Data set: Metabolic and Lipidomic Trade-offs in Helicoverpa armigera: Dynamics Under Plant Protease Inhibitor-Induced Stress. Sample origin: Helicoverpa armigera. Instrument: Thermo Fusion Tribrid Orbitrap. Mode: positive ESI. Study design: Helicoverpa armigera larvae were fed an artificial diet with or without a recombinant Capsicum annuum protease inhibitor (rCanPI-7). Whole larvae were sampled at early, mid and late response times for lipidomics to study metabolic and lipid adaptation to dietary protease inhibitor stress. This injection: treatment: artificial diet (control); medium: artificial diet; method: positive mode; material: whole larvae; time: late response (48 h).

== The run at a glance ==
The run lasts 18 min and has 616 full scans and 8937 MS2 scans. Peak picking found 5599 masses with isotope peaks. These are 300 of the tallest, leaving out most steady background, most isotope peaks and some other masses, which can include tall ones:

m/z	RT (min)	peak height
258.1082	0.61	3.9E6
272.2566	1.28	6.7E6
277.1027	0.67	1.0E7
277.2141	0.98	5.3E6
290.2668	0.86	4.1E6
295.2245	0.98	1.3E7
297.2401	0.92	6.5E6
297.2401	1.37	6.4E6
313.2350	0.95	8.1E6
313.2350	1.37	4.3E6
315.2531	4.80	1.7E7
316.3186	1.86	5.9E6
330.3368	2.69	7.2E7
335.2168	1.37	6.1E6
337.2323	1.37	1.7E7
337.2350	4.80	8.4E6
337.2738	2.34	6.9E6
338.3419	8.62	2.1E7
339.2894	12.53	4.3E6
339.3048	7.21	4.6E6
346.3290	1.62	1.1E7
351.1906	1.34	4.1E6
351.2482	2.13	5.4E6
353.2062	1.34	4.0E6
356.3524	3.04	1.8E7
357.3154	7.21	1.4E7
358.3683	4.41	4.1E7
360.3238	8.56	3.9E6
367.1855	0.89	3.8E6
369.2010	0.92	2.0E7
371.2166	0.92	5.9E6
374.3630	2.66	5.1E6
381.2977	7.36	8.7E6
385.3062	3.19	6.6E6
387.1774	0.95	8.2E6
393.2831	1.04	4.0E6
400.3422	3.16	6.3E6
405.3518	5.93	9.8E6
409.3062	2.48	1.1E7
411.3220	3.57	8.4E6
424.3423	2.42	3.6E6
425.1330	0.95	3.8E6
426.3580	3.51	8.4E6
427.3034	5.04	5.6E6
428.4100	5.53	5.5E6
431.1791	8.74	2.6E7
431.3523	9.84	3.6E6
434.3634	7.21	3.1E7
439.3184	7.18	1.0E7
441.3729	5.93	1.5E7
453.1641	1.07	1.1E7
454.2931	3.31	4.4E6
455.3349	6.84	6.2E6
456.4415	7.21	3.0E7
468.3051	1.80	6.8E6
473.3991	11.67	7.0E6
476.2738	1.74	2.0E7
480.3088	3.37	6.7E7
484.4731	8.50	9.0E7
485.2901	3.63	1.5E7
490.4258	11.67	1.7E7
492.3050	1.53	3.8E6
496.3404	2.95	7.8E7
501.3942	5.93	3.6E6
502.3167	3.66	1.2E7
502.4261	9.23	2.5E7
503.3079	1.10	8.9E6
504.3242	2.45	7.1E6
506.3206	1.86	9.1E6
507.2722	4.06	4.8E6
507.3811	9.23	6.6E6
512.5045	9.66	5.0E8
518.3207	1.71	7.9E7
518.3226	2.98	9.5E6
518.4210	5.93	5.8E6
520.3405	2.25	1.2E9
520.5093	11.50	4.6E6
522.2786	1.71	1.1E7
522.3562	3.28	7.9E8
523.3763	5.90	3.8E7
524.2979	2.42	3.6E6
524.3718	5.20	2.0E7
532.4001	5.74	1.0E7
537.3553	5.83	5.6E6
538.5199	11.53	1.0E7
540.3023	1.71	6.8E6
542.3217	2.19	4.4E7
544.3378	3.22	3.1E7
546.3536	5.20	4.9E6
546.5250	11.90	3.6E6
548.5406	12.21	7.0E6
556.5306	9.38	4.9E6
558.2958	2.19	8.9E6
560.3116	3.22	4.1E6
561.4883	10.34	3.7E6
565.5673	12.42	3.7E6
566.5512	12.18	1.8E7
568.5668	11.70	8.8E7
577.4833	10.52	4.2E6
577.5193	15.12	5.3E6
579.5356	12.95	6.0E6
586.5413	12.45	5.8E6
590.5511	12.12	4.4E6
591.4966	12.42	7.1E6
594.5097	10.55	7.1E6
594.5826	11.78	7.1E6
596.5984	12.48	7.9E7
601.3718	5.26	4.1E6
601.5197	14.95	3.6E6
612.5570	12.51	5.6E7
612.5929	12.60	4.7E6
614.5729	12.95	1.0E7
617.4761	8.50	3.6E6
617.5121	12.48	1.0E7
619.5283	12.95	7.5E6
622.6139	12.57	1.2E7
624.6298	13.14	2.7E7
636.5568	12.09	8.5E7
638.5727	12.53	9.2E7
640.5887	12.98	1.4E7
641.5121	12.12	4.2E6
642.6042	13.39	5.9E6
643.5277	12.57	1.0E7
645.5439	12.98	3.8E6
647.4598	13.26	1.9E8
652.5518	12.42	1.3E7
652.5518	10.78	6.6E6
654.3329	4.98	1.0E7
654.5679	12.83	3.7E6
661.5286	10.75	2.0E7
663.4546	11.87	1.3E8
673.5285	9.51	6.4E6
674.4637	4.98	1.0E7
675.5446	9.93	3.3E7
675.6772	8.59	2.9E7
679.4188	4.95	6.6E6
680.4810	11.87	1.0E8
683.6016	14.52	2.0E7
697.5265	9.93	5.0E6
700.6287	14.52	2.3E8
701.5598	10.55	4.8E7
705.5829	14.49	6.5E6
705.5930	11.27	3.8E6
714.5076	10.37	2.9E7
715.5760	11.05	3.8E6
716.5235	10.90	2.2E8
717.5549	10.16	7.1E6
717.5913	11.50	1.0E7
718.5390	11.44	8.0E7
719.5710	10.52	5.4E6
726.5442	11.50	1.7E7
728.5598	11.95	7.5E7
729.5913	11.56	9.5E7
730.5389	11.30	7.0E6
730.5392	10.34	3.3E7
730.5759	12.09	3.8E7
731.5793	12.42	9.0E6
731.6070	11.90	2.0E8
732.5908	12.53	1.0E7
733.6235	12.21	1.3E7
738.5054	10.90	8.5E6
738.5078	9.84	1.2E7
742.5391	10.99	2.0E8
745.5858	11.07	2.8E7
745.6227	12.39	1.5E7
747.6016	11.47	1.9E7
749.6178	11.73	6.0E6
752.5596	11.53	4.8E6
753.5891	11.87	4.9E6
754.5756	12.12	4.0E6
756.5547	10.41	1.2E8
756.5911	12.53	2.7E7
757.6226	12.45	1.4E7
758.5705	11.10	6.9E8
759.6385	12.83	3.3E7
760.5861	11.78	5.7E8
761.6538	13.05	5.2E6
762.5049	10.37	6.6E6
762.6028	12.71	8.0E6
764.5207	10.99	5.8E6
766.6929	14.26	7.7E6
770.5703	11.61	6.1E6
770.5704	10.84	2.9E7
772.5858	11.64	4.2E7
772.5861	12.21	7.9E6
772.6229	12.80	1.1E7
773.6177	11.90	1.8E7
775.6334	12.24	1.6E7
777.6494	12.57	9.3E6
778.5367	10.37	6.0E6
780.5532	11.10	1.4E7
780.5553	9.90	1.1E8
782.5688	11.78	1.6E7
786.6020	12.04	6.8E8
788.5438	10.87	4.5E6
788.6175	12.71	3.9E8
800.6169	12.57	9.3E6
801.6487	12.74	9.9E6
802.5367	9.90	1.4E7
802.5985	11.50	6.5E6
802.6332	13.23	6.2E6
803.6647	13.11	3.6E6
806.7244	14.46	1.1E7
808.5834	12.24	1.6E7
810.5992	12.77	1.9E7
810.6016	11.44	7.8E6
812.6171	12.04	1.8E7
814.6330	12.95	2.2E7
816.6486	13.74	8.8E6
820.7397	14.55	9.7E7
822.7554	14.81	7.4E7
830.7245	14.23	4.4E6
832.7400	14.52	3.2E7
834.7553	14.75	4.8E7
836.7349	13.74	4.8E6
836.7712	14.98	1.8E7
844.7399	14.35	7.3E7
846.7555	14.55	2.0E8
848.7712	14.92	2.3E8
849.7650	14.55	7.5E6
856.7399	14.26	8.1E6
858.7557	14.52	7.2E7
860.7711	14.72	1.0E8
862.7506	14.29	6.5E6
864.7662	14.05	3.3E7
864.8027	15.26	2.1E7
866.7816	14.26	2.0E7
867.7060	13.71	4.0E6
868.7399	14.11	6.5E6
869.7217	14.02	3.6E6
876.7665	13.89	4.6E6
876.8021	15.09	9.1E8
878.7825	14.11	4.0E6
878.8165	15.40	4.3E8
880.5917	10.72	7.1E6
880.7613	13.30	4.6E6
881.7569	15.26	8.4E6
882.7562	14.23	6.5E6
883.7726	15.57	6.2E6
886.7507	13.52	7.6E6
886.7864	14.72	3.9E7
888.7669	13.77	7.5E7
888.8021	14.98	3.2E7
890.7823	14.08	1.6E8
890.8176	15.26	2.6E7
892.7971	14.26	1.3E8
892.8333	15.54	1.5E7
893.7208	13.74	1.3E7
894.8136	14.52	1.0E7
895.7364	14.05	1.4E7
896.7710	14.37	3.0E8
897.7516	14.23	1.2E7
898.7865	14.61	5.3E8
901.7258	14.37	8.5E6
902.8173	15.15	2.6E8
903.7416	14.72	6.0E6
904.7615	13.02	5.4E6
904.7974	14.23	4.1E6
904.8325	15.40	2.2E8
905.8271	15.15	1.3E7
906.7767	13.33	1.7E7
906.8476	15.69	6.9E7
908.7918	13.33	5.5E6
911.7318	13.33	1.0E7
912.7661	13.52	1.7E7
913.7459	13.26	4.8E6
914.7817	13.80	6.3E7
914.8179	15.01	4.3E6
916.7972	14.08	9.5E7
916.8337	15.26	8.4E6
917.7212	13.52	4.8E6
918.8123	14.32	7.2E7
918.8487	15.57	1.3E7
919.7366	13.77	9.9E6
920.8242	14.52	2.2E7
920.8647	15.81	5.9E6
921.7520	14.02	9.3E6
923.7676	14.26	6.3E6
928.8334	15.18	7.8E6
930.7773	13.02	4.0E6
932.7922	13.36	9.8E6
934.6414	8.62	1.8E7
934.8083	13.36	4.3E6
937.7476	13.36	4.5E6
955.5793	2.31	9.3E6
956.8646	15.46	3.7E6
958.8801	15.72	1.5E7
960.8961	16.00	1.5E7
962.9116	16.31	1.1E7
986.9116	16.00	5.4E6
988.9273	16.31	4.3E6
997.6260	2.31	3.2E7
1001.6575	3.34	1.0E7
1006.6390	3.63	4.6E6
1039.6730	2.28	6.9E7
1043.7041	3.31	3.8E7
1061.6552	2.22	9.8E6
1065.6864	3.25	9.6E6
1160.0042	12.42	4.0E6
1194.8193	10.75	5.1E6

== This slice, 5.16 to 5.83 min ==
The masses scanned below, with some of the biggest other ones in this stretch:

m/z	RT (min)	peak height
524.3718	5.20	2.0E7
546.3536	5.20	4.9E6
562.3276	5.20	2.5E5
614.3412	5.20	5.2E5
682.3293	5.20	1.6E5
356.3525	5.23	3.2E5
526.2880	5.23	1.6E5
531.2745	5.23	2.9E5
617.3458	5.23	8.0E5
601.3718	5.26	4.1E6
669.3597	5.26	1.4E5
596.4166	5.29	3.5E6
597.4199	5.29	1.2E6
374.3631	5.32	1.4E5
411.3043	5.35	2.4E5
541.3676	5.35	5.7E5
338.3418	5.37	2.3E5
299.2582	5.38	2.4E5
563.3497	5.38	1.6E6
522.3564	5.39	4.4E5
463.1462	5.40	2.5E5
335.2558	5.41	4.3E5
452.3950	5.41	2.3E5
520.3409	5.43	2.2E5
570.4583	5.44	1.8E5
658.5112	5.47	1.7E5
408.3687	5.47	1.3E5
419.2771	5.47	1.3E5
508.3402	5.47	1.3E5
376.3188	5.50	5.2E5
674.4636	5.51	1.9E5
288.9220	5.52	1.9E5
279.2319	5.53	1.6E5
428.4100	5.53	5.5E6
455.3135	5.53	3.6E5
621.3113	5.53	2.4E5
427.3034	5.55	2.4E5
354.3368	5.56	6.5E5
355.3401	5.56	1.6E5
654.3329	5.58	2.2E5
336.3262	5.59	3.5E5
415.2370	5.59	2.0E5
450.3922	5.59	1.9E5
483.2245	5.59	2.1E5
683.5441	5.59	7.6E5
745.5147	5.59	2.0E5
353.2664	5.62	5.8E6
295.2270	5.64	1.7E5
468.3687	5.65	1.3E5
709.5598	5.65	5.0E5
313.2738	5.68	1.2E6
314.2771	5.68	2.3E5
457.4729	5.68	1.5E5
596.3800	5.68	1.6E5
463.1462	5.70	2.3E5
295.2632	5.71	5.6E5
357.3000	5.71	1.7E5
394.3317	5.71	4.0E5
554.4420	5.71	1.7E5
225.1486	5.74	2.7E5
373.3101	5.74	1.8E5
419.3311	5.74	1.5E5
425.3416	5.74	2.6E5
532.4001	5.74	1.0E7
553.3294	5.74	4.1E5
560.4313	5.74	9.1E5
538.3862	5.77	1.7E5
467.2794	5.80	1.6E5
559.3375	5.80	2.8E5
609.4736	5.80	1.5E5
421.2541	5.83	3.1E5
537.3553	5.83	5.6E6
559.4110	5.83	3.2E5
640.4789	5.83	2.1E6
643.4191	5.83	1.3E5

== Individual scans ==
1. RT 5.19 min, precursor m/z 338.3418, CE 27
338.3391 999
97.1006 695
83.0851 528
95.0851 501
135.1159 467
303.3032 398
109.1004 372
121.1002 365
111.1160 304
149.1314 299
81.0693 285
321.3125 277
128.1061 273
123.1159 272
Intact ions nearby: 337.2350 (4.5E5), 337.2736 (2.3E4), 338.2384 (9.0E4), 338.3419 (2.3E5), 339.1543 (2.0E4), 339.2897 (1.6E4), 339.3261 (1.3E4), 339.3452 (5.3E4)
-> C22H44NO+; most likely C22H43NO as [M+H]+. No structure assigned.
Assigned peaks:
  81.0693 = C6H9+
  83.0851 = C6H11+
  95.0851 = C7H11+
  97.1006 = C7H13+
  109.1004 = C8H13+
  111.1160 = C8H15+
  121.1002 = C9H13+
  123.1159 = C9H15+
  128.1061 = C7H14NO+
  135.1159 = C10H15+
  149.1314 = C11H17+
  303.3032 = C22H39+ (H2O + NH3 lost)
  321.3125 = C22H41O+ (NH3 lost)
  338.3391 = precursor

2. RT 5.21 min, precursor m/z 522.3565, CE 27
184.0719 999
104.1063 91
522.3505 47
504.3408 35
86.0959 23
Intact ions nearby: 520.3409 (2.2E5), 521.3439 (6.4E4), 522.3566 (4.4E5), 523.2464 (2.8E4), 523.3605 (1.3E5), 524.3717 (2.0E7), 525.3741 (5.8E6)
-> The ion is C26H53NO7P+. Class: Glycerophospholipids.
Assigned peaks:
  104.1063 = C5H14NO+
  184.0719 = C5H15NO4P+
  522.3505 = precursor

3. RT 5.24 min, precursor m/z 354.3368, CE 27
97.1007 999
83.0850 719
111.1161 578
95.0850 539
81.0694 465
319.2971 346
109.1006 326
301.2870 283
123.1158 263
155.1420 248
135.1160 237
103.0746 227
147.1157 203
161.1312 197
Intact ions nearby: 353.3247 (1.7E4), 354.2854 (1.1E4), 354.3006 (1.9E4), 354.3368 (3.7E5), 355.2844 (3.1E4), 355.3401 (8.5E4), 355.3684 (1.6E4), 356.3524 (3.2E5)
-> The ion is C22H44NO2+.
Assigned peaks:
  81.0694 = C6H9+
  83.0850 = C6H11+
  95.0850 = C7H11+
  97.1007 = C7H13+
  103.0746 = C5H11O2+
  109.1006 = C8H13+
  111.1161 = C8H15+
  123.1158 = C9H15+
  135.1160 = C10H15+
  147.1157 = C11H15+
  155.1420 = C10H19O+
  161.1312 = C12H17+
  301.2870 = C22H37+ (2 H2O + NH3 lost)
  319.2971 = C22H39O+ (H2O + NH3 lost)

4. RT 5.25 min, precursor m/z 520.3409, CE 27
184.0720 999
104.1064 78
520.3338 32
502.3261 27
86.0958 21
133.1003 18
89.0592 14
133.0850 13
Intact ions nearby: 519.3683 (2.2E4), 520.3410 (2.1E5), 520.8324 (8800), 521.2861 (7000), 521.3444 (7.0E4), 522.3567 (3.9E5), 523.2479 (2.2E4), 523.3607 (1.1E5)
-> Fragments are those of a lysophosphatidylcholine. Mass fits LPC 18:2, C26H50NO7P, as [M+H]+. The chain is known only by its carbons and double bonds.
Assigned peaks:
  104.1064 = C5H14NO+
  184.0720 = C5H15NO4P+
  520.3338 = precursor

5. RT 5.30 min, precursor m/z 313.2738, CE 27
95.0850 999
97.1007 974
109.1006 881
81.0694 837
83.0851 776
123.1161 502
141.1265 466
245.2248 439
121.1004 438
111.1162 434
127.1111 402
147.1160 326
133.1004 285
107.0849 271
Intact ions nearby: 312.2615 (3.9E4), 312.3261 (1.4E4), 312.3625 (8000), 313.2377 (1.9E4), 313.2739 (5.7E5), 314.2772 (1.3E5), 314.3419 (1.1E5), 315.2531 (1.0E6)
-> The ion is C19H37O3+. Class: Fatty Acyls.
Assigned peaks:
  81.0694 = C6H9+
  83.0851 = C6H11+
  95.0850 = C7H11+
  97.1007 = C7H13+
  107.0849 = C8H11+
  109.1006 = C8H13+
  111.1162 = C8H15+
  121.1004 = C9H13+
  123.1161 = C9H15+
  127.1111 = C8H15O+
  133.1004 = C10H13+
  141.1265 = C9H17O+
  147.1160 = C11H15+
  245.2248 = C18H29+

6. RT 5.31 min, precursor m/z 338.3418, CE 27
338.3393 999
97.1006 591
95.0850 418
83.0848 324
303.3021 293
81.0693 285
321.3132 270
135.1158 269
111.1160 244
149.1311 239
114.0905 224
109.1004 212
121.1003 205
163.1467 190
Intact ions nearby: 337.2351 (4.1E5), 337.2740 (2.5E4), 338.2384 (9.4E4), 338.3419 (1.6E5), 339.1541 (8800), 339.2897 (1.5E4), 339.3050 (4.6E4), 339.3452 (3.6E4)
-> The ion is C22H44NO+.
Assigned peaks:
  81.0693 = C6H9+
  83.0848 = C6H11+
  95.0850 = C7H11+
  97.1006 = C7H13+
  109.1004 = C8H13+
  111.1160 = C8H15+
  114.0905 = C6H12NO+
  121.1003 = C9H13+
  135.1158 = C10H15+
  149.1311 = C11H17+
  163.1467 = C12H19+
  303.3021 = C22H39+ (H2O + NH3 lost)
  321.3132 = C22H41O+ (NH3 lost)
  338.3393 = precursor

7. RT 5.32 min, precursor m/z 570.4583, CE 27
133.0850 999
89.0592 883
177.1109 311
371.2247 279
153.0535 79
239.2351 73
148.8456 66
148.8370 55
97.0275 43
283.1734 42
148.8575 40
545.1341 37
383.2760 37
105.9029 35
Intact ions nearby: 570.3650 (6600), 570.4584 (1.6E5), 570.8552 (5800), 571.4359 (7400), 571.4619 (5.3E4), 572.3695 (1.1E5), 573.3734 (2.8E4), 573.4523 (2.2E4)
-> C29H64NO9+; most likely C29H60O9 as [M+NH4]+. No structure assigned. Class: Organooxygen compounds.
Ranked candidates for C29H60O9 [M+NH4]+:
  CCCCCCCCCCCC(C)OCCOCCOCCOCCOCCOCCOCCOCCO 0.26
  CCCCCCCCCCCCCOCCOCCOCCOCCOCCOCCOCCOCCO 0.14
  CCCCCCCCCCC(CC)OCCOCCOCCOCCOCCOCCOCCOCCO (in silico) 0.04
  CCCCCCC(CCCCCC)OCCOCCOCCOCCOCCOCCOCCOCCO (in silico) 0.03
  other 0.53
Assigned peaks:
  89.0592 = C4H9O2+
  97.0275 = C5H5O2+
  133.0850 = C6H13O3+
  153.0535 = C8H9O3+
  177.1109 = C8H17O4+
  239.2351 = C16H31O+
  283.1734 = C12H27O7+
  371.2247 = C16H35O9+

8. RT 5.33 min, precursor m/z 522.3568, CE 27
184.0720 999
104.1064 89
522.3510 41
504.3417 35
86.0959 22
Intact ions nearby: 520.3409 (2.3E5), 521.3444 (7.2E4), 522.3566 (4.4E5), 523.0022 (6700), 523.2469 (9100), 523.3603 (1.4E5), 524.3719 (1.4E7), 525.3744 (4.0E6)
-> The ion is C26H53NO7P+. Class: Glycerophospholipids.
Assigned peaks:
  104.1064 = C5H14NO+
  184.0720 = C5H15NO4P+
  522.3510 = precursor

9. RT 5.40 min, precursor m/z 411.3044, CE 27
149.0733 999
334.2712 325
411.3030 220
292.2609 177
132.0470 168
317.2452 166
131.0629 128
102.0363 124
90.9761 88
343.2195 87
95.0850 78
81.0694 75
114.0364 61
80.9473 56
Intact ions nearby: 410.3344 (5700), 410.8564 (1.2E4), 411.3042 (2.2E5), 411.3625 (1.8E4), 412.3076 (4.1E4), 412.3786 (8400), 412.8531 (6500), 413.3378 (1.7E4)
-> C23H43N2O2S+; most likely C23H42N2O2S as [M+H]+. No structure assigned. Class: Carboxylic acids and derivatives.
Ranked candidates for C23H42N2O2S [M+H]+:
  CCCCCC=CCC=CCCCCCCCC(=O)NCCC(=O)NCCS (in silico) 0.22
  other 0.78
Assigned peaks:
  81.0694 = C6H9+
  95.0850 = C7H11+
  102.0363 = C4H8NS+
  114.0364 = C5H8NS+
  131.0629 = C5H11N2S+
  132.0470 = C5H10NOS+
  149.0733 = C5H13N2OS+
  292.2609 = C19H34NO+
  317.2452 = C21H33O2+
  334.2712 = C21H36NO2+ (C2H7NS lost)
  411.3030 = precursor

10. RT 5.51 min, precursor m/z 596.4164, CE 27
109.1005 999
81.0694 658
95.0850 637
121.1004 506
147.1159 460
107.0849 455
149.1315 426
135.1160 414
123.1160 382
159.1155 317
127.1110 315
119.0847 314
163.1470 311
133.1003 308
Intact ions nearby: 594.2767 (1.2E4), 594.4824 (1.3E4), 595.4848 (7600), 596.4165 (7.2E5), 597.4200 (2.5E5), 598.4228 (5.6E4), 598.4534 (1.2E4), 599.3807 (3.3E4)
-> Ion formula probably C33H58NO8+.
Assigned peaks:
  81.0694 = C6H9+
  95.0850 = C7H11+
  107.0849 = C8H11+
  109.1005 = C8H13+
  119.0847 = C9H11+
  121.1004 = C9H13+
  123.1160 = C9H15+
  127.1110 = C8H15O+
  133.1003 = C10H13+
  135.1160 = C10H15+
  147.1159 = C11H15+
  149.1315 = C11H17+
  159.1155 = C12H15+
  163.1470 = C12H19+

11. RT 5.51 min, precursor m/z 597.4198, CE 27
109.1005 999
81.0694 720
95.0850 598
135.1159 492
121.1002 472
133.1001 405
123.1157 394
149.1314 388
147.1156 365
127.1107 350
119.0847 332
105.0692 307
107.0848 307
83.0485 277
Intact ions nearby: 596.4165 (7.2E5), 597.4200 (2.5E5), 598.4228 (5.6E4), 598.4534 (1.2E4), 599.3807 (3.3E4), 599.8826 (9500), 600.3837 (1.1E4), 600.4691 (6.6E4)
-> Ion formula probably C33H58NO8+. What was isolated is the M+1 isotope of that ion.

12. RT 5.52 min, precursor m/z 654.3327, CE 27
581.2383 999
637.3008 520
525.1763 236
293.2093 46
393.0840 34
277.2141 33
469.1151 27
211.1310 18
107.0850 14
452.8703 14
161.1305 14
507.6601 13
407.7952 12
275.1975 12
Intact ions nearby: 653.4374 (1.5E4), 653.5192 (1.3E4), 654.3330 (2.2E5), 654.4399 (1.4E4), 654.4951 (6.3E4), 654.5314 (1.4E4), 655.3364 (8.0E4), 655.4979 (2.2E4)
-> Ion formula probably C33H54NO8P2+.
Ranked candidates for C33H50O8P2 [M+NH4]+:
  CC(C)(C)c1ccc(OP2(=O)OCC3(CO2)COP(=O)(Oc2ccc(C(C)(C)C)cc2C(C)(C)C)OC3)c(C(C)(C)C)c1 0.33
  other 0.67
Assigned peaks:
  293.2093 = C18H29O3+
  525.1763 = C25H35O8P2+
  581.2383 = C29H43O8P2+ (C4H11N lost)
  637.3008 = C33H51O8P2+ (NH3 lost)

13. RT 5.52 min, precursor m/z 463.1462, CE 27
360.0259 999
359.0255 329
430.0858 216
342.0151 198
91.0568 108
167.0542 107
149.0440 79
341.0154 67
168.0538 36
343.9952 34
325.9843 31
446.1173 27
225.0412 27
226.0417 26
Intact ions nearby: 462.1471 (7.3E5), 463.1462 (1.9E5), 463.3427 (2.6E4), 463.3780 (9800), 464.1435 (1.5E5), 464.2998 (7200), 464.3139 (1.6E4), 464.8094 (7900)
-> Likely siloxane background ion. This scan alone may not settle the call.

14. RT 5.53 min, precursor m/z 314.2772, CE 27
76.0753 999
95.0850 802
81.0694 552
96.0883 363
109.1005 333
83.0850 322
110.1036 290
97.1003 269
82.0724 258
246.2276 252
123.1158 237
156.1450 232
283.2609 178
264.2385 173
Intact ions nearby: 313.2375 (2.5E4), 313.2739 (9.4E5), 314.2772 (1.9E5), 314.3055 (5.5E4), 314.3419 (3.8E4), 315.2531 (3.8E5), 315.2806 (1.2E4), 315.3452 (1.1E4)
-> The ion is C19H37O3+. What was isolated is the M+1 isotope of that ion.

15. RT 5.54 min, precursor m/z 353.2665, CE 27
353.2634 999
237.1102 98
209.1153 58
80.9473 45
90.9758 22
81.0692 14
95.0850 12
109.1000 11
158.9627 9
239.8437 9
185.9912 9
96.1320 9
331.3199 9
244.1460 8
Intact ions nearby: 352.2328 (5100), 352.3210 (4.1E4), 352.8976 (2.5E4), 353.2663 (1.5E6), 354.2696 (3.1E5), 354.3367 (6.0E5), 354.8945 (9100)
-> Ion formula probably C19H38NaO4+. This scan alone may not settle the call.

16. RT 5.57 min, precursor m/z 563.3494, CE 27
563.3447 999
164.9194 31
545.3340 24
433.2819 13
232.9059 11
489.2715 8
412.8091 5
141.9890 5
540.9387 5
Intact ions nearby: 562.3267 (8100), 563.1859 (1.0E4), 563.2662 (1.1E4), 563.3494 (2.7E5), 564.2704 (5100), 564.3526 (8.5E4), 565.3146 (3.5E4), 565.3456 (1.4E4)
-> The ion is C29H52N2NaO5S+. This ion alone may not settle the call.

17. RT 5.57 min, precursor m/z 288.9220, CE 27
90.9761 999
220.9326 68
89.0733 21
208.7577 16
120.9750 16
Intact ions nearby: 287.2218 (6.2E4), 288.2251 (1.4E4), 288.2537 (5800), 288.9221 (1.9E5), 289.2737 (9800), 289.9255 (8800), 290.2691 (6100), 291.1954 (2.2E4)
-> Likely inorganic or metal-containing ion.

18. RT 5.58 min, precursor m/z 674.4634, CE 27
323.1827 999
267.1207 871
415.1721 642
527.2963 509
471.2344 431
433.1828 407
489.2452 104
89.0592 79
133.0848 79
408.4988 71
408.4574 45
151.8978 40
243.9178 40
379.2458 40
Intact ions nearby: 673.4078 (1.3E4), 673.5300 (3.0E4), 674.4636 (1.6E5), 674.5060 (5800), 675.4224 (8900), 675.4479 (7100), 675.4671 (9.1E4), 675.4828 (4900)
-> Ion formula probably C39H64NO8+.
Ranked candidates for C39H60O8 [M+NH4]+:
  CC(C)(C)c1cc(CCC(=O)OCC(CO)(CO)COC(=O)CCc2cc(C(C)(C)C)c(O)c(C(C)(C)C)c2)cc(C(C)(C)C)c1O 0.47
  other 0.53
Assigned peaks:
  267.1207 = C14H19O5+
  323.1827 = C18H27O5+
  433.1828 = C23H29O8+
  489.2452 = C27H37O8+

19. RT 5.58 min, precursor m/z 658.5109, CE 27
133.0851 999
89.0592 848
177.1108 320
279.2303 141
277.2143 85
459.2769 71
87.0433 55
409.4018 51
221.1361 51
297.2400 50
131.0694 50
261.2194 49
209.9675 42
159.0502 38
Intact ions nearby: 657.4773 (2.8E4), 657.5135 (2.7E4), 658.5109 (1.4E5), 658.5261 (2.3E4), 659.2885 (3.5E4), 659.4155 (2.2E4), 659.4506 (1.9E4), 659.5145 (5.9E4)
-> C33H72NO11+; most likely C33H68O11 as [M+NH4]+. No structure assigned. Class: Organooxygen compounds.
Ranked candidates for C33H68O11 [M+NH4]+:
  C13-Alcohol-10-ethoxylate, CCCCCCCCCCCCCOCCOCCOCCOCCOCCOCCOCCOCCOCCOCCO 0.23
  CCCCCCCCCCCC(C)OCCOCCOCCOCCOCCOCCOCCOCCOCCOCCO 0.20
  CC(C)CCCCCCCCCCOCCOCCOCCOCCOCCOCCOCCOCCOCCOCCO 0.05
  other 0.52
Assigned peaks:
  87.0433 = C4H7O2+
  89.0592 = C4H9O2+
  131.0694 = C6H11O3+
  133.0851 = C6H13O3+
  177.1108 = C8H17O4+
  221.1361 = C10H21O5+
  261.2194 = C18H29O+
  277.2143 = C18H29O2+
  279.2303 = C18H31O2+
  297.2400 = C18H33O3+
  459.2769 = C20H43O11+

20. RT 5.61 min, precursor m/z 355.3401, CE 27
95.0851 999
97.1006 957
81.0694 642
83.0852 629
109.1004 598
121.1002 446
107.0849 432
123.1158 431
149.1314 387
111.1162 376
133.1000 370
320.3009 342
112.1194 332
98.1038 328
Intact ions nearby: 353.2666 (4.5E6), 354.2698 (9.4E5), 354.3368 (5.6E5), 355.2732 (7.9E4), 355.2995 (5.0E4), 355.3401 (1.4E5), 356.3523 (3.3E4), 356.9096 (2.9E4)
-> Ion formula probably C22H44NO2+. What was isolated is the M+1 isotope of that ion. The spectrum may be mixed.

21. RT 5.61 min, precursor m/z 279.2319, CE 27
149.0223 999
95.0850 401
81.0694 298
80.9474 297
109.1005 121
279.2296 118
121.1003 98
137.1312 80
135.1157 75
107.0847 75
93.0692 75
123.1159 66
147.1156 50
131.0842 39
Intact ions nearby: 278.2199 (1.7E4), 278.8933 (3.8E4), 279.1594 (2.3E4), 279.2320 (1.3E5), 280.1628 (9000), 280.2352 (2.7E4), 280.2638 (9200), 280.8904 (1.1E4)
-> The ion is C18H31O2+. Some main peaks are unassigned, so the spectrum may be mixed.

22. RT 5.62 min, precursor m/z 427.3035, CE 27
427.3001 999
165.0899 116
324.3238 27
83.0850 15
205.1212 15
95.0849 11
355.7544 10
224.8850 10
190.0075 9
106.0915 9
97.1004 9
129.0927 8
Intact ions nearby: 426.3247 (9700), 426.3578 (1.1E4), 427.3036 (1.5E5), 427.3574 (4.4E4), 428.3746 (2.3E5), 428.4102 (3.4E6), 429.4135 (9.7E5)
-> Small ions: 97.1004 C7H13+, 95.0849 C7H11+, 83.0850 C6H11+. Formula candidates: C22H44NaO6+, score 0.11.

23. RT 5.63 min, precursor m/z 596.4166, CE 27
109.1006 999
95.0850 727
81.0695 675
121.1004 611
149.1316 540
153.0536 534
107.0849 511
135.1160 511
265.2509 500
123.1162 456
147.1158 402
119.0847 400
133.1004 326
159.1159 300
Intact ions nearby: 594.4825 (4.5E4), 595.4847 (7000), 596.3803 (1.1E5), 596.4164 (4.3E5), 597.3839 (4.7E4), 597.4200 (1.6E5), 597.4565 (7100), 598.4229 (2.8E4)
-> Ion formula probably C33H58NO8+.
Assigned peaks:
  81.0695 = C6H9+
  95.0850 = C7H11+
  107.0849 = C8H11+
  109.1006 = C8H13+
  119.0847 = C9H11+
  121.1004 = C9H13+
  123.1162 = C9H15+
  133.1004 = C10H13+
  135.1160 = C10H15+
  147.1158 = C11H15+
  149.1316 = C11H17+
  153.0536 = C8H9O3+
  159.1159 = C12H15+
  265.2509 = C18H33O+

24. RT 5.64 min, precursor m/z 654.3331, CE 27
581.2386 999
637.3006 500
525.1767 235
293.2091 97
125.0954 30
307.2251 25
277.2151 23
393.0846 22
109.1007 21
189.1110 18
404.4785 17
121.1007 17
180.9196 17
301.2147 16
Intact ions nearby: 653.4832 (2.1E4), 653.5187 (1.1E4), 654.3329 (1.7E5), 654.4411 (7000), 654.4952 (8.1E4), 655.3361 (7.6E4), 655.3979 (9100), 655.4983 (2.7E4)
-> Ion formula probably C33H54NO8P2+.
Ranked candidates for C33H50O8P2 [M+NH4]+:
  CC(C)(C)c1ccc(OP2(=O)OCC3(CO2)COP(=O)(Oc2ccc(C(C)(C)C)cc2C(C)(C)C)OC3)c(C(C)(C)C)c1 0.33
  other 0.67
Assigned peaks:
  293.2091 = C18H29O3+
  525.1767 = C25H35O8P2+
  581.2386 = C29H43O8P2+ (C4H11N lost)
  637.3006 = C33H51O8P2+ (NH3 lost)

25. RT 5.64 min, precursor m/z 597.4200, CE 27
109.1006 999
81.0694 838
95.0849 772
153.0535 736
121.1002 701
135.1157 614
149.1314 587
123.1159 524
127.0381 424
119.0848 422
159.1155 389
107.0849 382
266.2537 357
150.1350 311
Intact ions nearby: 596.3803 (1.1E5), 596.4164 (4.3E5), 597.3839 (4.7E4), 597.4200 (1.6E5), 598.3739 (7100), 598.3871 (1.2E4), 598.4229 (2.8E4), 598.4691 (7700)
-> C33H58NO8+; most likely C33H54O8 as [M+NH4]+. No structure assigned. What was isolated is the M+1 isotope of that ion.

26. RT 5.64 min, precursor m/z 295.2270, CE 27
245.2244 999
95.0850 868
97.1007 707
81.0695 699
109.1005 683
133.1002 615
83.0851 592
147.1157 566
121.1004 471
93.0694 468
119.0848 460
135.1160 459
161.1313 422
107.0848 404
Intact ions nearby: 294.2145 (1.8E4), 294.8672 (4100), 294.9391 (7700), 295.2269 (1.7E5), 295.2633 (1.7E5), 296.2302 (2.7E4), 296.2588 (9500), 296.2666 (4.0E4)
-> The ion is C18H31O3+. The spectrum may be mixed.
Assigned peaks:
  81.0695 = C6H9+
  83.0851 = C6H11+
  93.0694 = C7H9+
  95.0850 = C7H11+
  97.1007 = C7H13+
  107.0848 = C8H11+
  109.1005 = C8H13+
  119.0848 = C9H11+
  121.1004 = C9H13+
  133.1002 = C10H13+
  135.1160 = C10H15+
  147.1157 = C11H15+
  161.1313 = C12H17+

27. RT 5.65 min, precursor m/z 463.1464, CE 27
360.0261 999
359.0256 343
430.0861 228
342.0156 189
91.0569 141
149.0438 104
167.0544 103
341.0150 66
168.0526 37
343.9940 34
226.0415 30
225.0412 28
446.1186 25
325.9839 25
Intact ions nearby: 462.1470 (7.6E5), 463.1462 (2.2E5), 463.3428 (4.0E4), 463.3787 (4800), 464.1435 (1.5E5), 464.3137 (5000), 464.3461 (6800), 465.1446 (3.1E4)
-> Likely siloxane background ion. This scan alone may not settle the call.

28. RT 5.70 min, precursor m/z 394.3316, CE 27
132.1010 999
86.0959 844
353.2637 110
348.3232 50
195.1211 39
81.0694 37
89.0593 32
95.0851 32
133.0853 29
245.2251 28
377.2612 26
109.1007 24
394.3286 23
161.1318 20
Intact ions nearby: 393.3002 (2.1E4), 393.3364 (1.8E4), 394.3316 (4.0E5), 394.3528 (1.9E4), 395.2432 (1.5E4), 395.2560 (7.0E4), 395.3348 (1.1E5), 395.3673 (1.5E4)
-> A weak lead: FA 18:2 amide of leucine, C24H43NO3, [M+H]+.
Assigned peaks:
  86.0959 = C5H12N+
  132.1010 = C6H14NO2+
  348.3232 = C23H42NO+ (CH2O2 lost)
  394.3286 = precursor

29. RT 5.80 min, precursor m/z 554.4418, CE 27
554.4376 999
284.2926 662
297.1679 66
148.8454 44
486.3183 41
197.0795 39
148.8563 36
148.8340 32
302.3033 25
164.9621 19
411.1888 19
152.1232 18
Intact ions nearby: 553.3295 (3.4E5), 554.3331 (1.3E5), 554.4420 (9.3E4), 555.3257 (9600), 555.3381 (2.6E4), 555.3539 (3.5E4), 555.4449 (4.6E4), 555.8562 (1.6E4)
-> Formula candidates: C32H60NO6+, score 0.52. Under C32H60NO6+: peaks explained: 297.1679 C16H25O5+, 284.2926 C18H38NO+, 197.0795 C10H13O4+. The spectrum may be mixed.

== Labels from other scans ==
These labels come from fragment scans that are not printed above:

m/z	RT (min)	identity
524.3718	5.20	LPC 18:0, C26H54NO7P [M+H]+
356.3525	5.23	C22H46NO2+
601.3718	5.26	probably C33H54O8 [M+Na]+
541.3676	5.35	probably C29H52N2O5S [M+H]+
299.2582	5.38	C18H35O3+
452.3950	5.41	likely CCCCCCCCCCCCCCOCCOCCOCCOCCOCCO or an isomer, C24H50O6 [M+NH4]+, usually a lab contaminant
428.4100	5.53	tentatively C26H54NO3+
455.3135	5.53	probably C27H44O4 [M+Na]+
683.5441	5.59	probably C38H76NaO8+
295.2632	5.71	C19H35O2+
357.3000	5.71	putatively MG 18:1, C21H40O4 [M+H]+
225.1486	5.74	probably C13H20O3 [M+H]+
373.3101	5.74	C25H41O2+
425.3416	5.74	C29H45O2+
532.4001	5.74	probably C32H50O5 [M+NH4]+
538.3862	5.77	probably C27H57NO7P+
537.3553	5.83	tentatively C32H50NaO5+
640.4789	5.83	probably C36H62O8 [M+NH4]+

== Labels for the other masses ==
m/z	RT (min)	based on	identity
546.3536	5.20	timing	probably [M+Na]+ of the molecule that gives 524.3718 (LPC 18:0)
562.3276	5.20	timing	probably [M+K]+ of the molecule that gives 524.3718 (LPC 18:0)
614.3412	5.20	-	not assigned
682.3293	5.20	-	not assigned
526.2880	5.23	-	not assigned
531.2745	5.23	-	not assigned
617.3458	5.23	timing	probably [M+K]+ of the molecule that gives 601.3718 (C33H54O8)
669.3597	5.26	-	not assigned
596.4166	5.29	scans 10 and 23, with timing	probably [M+NH4]+ of the molecule that gives 601.3718 (C33H54O8)
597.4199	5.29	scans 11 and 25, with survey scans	probably an isotope peak of 596.4166
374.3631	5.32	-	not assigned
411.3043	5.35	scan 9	probably C23H42N2O2S [M+H]+
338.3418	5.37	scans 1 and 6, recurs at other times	probably C22H43NO [M+H]+ (perhaps background, or a peak's tail)
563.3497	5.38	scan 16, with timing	probably [M+Na]+ of the molecule that gives 541.3676 (C29H52N2O5S)
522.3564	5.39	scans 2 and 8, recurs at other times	C26H53NO7P+ (perhaps background, or a peak's tail)
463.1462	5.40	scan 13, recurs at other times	probably a siloxane background ion (perhaps background, or a peak's tail)
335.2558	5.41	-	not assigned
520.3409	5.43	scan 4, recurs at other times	LPC 18:2, C26H50NO7P [M+H]+ (perhaps background, or a peak's tail)
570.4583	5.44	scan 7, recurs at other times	probably C29H60O9 [M+NH4]+ (perhaps background, or a peak's tail)
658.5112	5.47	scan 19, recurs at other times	probably C33H68O11 [M+NH4]+ (perhaps background, or a peak's tail)
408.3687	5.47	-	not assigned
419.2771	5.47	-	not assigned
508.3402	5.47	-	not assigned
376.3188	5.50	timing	probably [M+Na]+ of the molecule that gives 354.3368 (C22H43NO2)
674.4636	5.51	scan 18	tentatively C39H64NO8+
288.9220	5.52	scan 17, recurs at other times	probably an inorganic or metal-containing ion (perhaps background, or a peak's tail)
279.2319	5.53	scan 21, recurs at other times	probably C18H31O2+ (the spectrum may be mixed) (perhaps background, or a peak's tail)
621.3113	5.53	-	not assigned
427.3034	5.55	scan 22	not assigned
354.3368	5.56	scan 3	C22H44NO2+, which with 376.3188 and 336.3262 fits [M+H]+ of C22H43NO2
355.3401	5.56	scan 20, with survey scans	probably an isotope peak of 354.3368
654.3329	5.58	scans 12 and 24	tentatively C33H54NO8P2+
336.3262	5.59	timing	probably [M+H-H2O]+ of the molecule that gives 354.3368 (C22H43NO2)
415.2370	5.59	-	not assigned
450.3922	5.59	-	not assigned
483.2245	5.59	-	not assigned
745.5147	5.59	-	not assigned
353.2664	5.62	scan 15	tentatively C19H38NaO4+
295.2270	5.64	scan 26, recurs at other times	C18H31O3+ (the spectrum may be mixed) (perhaps background, or a peak's tail)
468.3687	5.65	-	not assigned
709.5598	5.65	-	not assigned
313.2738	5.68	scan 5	C19H37O3+
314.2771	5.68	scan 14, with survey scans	probably an isotope peak of 313.2738
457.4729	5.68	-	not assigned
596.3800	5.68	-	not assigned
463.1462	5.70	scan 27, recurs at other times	probably a siloxane background ion (perhaps background, or a peak's tail)
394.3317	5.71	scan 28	tentatively FA 18:2 amide of leucine, C24H43NO3 [M+H]+
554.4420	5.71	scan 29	not assigned
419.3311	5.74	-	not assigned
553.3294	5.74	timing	probably [M+K]+ of the molecule that gives 532.4001 (C32H50O5)
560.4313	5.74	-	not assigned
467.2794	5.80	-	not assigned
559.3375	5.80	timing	probably [M+2Na-H]+ of the molecule that gives 532.4001 (C32H50O5)
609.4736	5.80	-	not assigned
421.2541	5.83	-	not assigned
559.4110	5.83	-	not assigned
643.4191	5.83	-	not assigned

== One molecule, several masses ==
- At 5.20 min, 3 masses probably come from one molecule, LPC 18:0 (C26H54NO7P): 524.3718 [M+H]+, 546.3536 [M+Na]+ and 562.3276 [M+K]+.
- At 5.26 min, 3 masses probably come from one molecule, C33H54O8: 601.3718 [M+Na]+, 596.4166 [M+NH4]+ and 617.3458 [M+K]+.
- At 5.35 min, 2 masses probably come from one molecule, C29H52N2O5S: 541.3676 [M+H]+ and 563.3497 [M+Na]+.
- At 5.56 min, 3 masses probably come from one molecule, C22H43NO2: 354.3368 [M+H]+, 376.3188 [M+Na]+ and 336.3262 [M+H-H2O]+.
- At 5.74 min, 3 masses probably come from one molecule, C32H50O5: 532.4001 [M+NH4]+, 553.3294 [M+K]+ and 559.3375 [M+2Na-H]+.